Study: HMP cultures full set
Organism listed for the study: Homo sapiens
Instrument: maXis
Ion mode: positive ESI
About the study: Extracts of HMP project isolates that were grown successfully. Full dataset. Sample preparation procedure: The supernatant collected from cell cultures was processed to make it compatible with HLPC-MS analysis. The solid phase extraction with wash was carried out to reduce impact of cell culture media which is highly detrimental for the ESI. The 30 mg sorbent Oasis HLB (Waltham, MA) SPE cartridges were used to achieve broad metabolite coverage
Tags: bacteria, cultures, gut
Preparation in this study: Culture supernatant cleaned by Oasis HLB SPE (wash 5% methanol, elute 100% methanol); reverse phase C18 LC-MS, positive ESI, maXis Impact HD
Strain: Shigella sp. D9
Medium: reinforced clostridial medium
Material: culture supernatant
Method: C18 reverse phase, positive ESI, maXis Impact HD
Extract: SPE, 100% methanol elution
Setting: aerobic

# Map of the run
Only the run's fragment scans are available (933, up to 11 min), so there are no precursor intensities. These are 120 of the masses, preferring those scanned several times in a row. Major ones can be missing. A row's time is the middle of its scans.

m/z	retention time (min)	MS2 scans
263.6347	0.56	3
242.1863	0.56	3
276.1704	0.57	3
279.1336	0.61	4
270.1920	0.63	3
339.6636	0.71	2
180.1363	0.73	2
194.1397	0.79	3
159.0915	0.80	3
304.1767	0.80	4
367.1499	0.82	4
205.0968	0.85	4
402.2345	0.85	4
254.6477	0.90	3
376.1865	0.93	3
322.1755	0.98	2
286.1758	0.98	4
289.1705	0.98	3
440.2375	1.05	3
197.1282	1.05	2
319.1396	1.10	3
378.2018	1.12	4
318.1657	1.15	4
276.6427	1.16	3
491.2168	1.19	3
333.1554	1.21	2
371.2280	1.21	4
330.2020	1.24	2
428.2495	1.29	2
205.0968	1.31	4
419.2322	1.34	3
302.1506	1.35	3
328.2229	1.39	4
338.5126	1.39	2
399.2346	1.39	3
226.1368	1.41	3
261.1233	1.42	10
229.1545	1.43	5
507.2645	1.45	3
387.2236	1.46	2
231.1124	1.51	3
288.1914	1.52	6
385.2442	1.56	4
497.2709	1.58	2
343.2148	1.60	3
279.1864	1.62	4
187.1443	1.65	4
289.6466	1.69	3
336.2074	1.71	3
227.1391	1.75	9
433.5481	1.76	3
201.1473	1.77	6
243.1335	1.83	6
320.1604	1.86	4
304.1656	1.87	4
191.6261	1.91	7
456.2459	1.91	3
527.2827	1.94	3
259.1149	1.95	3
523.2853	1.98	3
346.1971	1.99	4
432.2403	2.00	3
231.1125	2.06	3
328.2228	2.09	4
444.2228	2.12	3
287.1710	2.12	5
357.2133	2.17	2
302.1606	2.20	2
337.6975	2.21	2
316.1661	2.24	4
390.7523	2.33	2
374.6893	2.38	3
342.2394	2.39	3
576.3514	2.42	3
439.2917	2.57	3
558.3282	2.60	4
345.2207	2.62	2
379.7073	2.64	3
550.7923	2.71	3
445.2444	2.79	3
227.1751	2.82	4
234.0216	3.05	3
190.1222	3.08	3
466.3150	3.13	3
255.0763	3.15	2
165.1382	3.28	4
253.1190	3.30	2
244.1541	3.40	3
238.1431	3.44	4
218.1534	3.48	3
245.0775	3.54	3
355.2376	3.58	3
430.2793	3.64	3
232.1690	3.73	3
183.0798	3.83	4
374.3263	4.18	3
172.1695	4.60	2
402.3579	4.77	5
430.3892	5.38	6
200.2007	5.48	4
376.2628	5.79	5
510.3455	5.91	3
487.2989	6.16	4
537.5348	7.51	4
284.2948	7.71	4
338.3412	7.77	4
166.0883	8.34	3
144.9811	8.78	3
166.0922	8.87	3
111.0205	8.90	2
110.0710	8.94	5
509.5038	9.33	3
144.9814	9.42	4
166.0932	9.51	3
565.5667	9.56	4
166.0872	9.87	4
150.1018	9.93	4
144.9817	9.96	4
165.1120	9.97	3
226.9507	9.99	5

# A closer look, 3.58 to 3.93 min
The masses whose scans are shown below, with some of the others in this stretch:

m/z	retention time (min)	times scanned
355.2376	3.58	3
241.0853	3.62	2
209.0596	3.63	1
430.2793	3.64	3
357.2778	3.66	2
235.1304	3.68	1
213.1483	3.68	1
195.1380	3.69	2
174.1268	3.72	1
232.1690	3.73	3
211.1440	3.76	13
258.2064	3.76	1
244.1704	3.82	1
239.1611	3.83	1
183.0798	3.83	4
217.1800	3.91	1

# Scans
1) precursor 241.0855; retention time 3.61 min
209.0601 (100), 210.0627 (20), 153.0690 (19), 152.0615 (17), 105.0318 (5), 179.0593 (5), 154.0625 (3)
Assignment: Likely Methyl 2-benzoylbenzoate, COC(=O)c1ccccc1C(=O)c1ccccc1 (C15H12O3, [M+H]+). (p = 0.76).
Ranked candidates for C15H12O3 [M+H]+:
  Methyl 2-benzoylbenzoate, COC(=O)c1ccccc1C(=O)c1ccccc1 0.76
  other 0.24

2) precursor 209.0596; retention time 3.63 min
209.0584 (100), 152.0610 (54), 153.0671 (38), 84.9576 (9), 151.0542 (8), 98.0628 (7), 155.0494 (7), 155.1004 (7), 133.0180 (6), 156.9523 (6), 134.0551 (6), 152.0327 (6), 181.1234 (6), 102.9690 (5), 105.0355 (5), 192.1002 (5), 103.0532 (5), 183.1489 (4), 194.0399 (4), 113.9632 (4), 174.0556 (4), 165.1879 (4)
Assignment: C14H9O2+; most likely C14H8O2 as [M+H]+. No structure assigned.

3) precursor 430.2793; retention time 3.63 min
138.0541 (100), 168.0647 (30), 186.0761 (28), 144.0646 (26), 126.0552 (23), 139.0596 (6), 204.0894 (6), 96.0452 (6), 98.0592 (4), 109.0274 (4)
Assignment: The ion is C22H40NO7+. (p = 0.99). Class: Organooxygen compounds.
Ranked candidates for C22H41NO8 [M+H-H2O]+:
  CCCCCCCCCCCC(O)CC(=O)OC1C(O)C(CO)OC(O)C1NC(C)=O 0.09
  other 0.91

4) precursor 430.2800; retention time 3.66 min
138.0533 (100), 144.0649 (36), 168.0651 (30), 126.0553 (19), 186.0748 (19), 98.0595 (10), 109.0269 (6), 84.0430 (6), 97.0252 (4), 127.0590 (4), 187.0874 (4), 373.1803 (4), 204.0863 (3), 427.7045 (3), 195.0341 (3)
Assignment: The ion is C22H40NO7+. (p = 0.99).
Ranked candidates for C22H41NO8 [M+H-H2O]+:
  CCCCCCCCCCCC(O)CC(=O)OC1C(O)C(CO)OC(O)C1NC(C)=O 0.09
  other 0.91

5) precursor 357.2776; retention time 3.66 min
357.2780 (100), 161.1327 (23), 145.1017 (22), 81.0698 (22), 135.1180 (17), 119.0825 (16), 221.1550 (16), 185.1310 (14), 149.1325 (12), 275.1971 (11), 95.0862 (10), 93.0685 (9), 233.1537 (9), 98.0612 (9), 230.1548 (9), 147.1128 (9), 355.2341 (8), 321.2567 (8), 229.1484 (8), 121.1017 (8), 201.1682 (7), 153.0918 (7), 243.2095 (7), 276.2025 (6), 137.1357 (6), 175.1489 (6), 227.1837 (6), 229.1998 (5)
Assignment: Tentative composition C24H37O2+.

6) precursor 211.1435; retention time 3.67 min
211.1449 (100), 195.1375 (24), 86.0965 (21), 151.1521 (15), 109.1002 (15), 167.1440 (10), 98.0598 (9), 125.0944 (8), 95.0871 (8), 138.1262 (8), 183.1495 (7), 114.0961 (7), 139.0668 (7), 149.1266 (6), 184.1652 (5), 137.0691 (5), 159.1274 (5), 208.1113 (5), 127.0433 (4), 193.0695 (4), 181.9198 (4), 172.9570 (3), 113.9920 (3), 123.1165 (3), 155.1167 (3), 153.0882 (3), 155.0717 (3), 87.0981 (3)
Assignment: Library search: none. Formula: undetermined. Low-mass fragments fit 123.1165 C9H15+, 109.1002 C8H13+, 86.0965 C5H12N+. Possible markers: 86.0965 (leucine or isoleucine immonium).

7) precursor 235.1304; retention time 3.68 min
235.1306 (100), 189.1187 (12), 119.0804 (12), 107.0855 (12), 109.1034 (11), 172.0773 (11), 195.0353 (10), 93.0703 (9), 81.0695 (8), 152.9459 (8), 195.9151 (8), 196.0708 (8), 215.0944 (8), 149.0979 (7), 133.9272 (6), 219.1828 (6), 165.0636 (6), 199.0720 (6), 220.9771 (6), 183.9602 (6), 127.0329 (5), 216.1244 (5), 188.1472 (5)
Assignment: The ion is C12H20NaO3+. This ion alone may not settle the call.

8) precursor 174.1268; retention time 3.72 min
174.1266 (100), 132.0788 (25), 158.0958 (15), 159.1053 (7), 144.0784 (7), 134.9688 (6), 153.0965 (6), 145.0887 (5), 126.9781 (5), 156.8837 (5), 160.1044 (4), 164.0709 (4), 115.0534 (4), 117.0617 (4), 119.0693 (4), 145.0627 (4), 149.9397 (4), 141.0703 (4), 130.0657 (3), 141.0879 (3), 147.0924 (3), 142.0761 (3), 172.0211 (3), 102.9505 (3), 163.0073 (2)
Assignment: C12H16N+; most likely C12H15N as [M+H]+. No structure assigned.

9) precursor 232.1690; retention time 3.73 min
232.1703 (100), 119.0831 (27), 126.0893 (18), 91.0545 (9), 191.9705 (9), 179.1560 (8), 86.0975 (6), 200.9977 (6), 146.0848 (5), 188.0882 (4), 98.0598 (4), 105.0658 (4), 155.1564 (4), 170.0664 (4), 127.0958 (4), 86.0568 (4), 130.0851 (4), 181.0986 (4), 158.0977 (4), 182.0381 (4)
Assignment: Tentative composition C15H22NO+.

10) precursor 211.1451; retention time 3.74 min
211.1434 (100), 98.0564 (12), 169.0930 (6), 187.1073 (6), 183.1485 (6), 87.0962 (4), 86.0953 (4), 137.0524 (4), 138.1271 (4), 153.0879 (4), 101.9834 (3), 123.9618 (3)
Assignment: The ion is C11H19N2O2+. A better scan would help confirm this.

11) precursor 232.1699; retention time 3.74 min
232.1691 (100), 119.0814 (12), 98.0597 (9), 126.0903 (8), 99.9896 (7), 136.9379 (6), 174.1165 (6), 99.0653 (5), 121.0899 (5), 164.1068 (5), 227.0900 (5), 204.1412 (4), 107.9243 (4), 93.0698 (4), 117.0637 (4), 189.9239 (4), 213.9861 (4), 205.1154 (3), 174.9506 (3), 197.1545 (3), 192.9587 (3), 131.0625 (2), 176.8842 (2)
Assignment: The ion is C15H22NO+. A better scan would help confirm this.

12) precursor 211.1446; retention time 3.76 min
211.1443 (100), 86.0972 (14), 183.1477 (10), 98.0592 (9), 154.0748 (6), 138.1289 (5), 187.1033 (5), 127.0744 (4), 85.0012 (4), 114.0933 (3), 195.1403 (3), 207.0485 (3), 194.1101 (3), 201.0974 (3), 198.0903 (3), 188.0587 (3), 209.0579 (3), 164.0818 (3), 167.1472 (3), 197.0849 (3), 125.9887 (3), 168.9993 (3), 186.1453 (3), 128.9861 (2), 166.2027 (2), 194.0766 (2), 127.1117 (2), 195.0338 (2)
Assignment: Tentatively Cyclo(proline-leucine), CC(C)CC1NC(=O)C2CCCN2C1=O or a related isomer (C11H18N2O2, [M+H]+).

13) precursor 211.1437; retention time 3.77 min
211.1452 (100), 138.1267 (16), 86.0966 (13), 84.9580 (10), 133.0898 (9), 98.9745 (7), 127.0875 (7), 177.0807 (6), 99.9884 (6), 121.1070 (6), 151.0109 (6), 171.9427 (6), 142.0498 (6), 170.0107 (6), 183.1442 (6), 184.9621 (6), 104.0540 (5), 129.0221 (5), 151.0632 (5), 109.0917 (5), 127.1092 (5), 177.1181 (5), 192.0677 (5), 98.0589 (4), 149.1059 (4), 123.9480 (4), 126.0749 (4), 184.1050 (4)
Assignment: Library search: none. Formula: undetermined. Low-mass fragments fit 138.1267 C9H16N+, 86.0966 C5H12N+. Possible markers: 86.0966 (leucine or isoleucine immonium).

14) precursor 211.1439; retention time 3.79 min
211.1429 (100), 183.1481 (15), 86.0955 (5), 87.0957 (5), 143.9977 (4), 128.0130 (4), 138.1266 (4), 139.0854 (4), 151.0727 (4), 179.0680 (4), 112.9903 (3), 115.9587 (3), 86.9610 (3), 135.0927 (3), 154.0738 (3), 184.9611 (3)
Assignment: C11H19N2O2+; most likely C11H18N2O2 as [M+H]+. No structure assigned.

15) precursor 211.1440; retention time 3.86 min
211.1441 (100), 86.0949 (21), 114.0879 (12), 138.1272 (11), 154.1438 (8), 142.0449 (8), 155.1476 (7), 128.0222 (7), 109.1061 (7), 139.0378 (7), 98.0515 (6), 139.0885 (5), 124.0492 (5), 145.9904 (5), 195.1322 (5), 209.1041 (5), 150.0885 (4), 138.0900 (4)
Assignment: C11H19N2O2+; most likely C11H18N2O2 as [M+H]+. No structure assigned.

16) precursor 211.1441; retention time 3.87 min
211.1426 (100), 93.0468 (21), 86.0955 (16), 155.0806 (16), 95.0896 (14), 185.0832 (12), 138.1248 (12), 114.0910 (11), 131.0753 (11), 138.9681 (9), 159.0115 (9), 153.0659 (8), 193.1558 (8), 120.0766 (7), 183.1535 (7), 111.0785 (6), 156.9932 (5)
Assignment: The ion is C11H19N2O2+.

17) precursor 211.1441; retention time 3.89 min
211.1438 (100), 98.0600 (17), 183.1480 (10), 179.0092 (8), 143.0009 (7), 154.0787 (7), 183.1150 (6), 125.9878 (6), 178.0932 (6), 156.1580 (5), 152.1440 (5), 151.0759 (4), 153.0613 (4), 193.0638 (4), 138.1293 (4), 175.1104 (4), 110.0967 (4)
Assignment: C11H19N2O2+; most likely C11H18N2O2 as [M+H]+. No structure assigned.

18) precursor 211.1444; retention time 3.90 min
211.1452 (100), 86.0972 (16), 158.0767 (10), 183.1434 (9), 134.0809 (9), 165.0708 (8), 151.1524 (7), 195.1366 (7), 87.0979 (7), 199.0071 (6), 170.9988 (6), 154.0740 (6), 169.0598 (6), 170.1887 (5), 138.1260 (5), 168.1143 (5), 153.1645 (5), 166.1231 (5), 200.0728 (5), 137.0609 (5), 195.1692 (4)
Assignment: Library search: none. Formula: undetermined. Mass differences fit CH3NO to 166.1231. Low-mass fragments fit 166.1231 C10H16NO+, 86.0972 C5H12N+. Possible markers: 86.0972 (leucine or isoleucine immonium).

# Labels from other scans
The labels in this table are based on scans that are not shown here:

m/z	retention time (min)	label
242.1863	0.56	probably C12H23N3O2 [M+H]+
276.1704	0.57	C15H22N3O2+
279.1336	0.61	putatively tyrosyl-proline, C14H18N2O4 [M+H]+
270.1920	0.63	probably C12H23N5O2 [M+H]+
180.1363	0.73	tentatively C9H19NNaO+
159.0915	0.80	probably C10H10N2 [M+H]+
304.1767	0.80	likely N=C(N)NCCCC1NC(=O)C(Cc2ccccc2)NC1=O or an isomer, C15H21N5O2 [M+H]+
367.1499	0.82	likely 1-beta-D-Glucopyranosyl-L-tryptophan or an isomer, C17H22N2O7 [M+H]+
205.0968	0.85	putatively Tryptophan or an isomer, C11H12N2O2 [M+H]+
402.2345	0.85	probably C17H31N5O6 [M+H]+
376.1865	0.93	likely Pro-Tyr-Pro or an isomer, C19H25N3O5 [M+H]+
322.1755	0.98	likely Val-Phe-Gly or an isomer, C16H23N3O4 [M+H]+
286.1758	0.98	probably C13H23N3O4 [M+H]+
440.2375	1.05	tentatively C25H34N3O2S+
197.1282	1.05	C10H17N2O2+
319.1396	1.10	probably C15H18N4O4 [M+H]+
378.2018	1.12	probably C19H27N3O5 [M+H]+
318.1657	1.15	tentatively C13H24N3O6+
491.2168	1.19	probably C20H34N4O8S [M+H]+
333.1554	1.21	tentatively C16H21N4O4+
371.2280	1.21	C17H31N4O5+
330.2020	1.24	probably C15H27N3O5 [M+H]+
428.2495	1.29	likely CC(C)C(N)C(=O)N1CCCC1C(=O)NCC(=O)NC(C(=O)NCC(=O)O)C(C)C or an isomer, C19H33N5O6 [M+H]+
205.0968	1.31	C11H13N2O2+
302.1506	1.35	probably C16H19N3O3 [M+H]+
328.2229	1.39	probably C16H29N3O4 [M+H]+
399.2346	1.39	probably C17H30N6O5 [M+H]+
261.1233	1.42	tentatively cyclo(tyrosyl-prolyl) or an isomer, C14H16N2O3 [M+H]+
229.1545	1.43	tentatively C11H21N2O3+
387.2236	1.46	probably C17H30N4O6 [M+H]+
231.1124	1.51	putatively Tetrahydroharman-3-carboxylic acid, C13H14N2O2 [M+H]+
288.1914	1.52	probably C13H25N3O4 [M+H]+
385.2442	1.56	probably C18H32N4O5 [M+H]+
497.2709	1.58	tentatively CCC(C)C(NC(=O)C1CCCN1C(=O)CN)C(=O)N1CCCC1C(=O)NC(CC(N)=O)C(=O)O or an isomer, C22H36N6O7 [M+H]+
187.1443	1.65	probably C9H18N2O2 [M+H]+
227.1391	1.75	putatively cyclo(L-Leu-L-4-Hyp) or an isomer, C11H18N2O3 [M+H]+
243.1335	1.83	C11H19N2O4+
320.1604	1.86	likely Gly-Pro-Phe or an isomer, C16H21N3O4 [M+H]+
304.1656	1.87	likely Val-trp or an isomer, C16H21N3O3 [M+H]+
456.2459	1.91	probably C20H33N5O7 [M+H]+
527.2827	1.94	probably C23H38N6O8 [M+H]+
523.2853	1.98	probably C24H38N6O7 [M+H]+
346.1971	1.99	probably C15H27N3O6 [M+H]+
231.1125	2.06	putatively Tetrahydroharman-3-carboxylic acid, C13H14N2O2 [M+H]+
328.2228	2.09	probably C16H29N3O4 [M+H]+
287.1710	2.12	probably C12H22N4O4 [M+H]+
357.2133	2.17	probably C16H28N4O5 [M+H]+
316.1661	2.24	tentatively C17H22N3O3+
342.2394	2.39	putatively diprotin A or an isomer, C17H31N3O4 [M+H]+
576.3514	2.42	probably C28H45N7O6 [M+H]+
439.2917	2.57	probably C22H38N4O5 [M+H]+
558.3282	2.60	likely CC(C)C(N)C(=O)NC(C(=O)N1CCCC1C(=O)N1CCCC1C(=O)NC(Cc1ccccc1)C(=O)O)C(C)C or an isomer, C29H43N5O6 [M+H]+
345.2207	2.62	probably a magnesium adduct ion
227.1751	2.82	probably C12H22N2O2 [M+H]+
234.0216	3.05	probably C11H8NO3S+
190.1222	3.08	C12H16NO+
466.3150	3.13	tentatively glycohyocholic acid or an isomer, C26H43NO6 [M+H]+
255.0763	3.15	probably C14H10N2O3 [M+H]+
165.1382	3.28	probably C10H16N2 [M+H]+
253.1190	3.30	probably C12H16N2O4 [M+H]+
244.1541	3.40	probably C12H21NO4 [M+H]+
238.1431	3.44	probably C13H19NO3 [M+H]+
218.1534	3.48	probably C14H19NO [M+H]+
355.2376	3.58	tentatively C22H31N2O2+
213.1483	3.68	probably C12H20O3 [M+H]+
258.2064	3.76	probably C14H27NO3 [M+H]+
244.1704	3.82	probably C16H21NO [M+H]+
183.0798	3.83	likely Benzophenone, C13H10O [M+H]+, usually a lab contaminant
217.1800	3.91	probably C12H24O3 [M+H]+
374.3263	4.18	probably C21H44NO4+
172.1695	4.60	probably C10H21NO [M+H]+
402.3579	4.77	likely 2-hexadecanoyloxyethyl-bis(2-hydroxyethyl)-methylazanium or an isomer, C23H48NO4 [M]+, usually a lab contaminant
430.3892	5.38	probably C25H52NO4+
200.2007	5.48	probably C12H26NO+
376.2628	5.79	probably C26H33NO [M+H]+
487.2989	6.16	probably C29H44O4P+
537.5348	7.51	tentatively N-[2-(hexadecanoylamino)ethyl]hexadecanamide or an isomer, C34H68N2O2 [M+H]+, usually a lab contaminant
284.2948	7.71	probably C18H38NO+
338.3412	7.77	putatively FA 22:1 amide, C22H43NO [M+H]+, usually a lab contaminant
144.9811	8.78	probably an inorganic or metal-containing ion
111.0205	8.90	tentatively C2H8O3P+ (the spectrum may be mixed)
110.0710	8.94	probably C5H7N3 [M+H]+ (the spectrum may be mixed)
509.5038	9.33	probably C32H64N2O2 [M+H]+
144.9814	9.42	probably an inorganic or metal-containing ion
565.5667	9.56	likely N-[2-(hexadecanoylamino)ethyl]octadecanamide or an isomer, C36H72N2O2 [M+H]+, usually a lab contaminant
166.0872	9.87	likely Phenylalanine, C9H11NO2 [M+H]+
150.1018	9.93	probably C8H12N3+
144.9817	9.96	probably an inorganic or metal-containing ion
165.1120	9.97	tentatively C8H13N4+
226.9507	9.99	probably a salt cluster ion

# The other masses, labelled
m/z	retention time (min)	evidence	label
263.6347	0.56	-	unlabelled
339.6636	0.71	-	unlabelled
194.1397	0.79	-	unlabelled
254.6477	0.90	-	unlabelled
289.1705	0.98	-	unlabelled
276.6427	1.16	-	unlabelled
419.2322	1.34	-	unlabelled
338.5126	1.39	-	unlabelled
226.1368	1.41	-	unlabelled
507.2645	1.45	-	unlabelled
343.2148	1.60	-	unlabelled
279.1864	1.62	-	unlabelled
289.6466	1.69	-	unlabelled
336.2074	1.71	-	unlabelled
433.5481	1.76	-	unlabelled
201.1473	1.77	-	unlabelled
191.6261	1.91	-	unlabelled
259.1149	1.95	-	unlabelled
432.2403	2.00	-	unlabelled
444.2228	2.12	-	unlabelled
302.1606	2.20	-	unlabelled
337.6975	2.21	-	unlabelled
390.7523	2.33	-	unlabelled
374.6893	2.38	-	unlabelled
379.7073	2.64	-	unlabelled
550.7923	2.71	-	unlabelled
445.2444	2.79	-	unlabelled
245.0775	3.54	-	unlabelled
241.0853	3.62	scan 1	likely Methyl 2-benzoylbenzoate, C15H12O3 [M+H]+, usually a lab contaminant
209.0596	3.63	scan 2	probably C14H8O2 [M+H]+
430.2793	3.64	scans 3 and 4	C22H40NO7+
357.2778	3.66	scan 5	tentatively C24H37O2+
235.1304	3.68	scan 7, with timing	probably [M+Na]+ of the molecule that gives 213.1483 (C12H20O3)
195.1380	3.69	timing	probably [M+H-H2O]+ of the molecule that gives 213.1483 (C12H20O3)
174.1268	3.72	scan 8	probably C12H15N [M+H]+
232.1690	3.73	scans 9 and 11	tentatively C15H22NO+
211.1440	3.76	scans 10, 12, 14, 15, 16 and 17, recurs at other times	tentatively Cyclo(proline-leucine) or an isomer, C11H18N2O2 [M+H]+ (perhaps background, or a peak's tail)
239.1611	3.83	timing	probably [M+Na]+ of the molecule that gives 217.1800 (C12H24O3)
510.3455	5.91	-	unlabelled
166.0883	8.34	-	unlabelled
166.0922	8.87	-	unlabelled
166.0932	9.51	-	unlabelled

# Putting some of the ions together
- At 3.68 min, 3 masses probably come from one molecule, C12H20O3: 213.1483 [M+H]+, 235.1304 [M+Na]+ and 195.1380 [M+H-H2O]+.
- At 3.91 min, 2 masses probably come from one molecule, C12H24O3: 217.1800 [M+H]+ and 239.1611 [M+Na]+.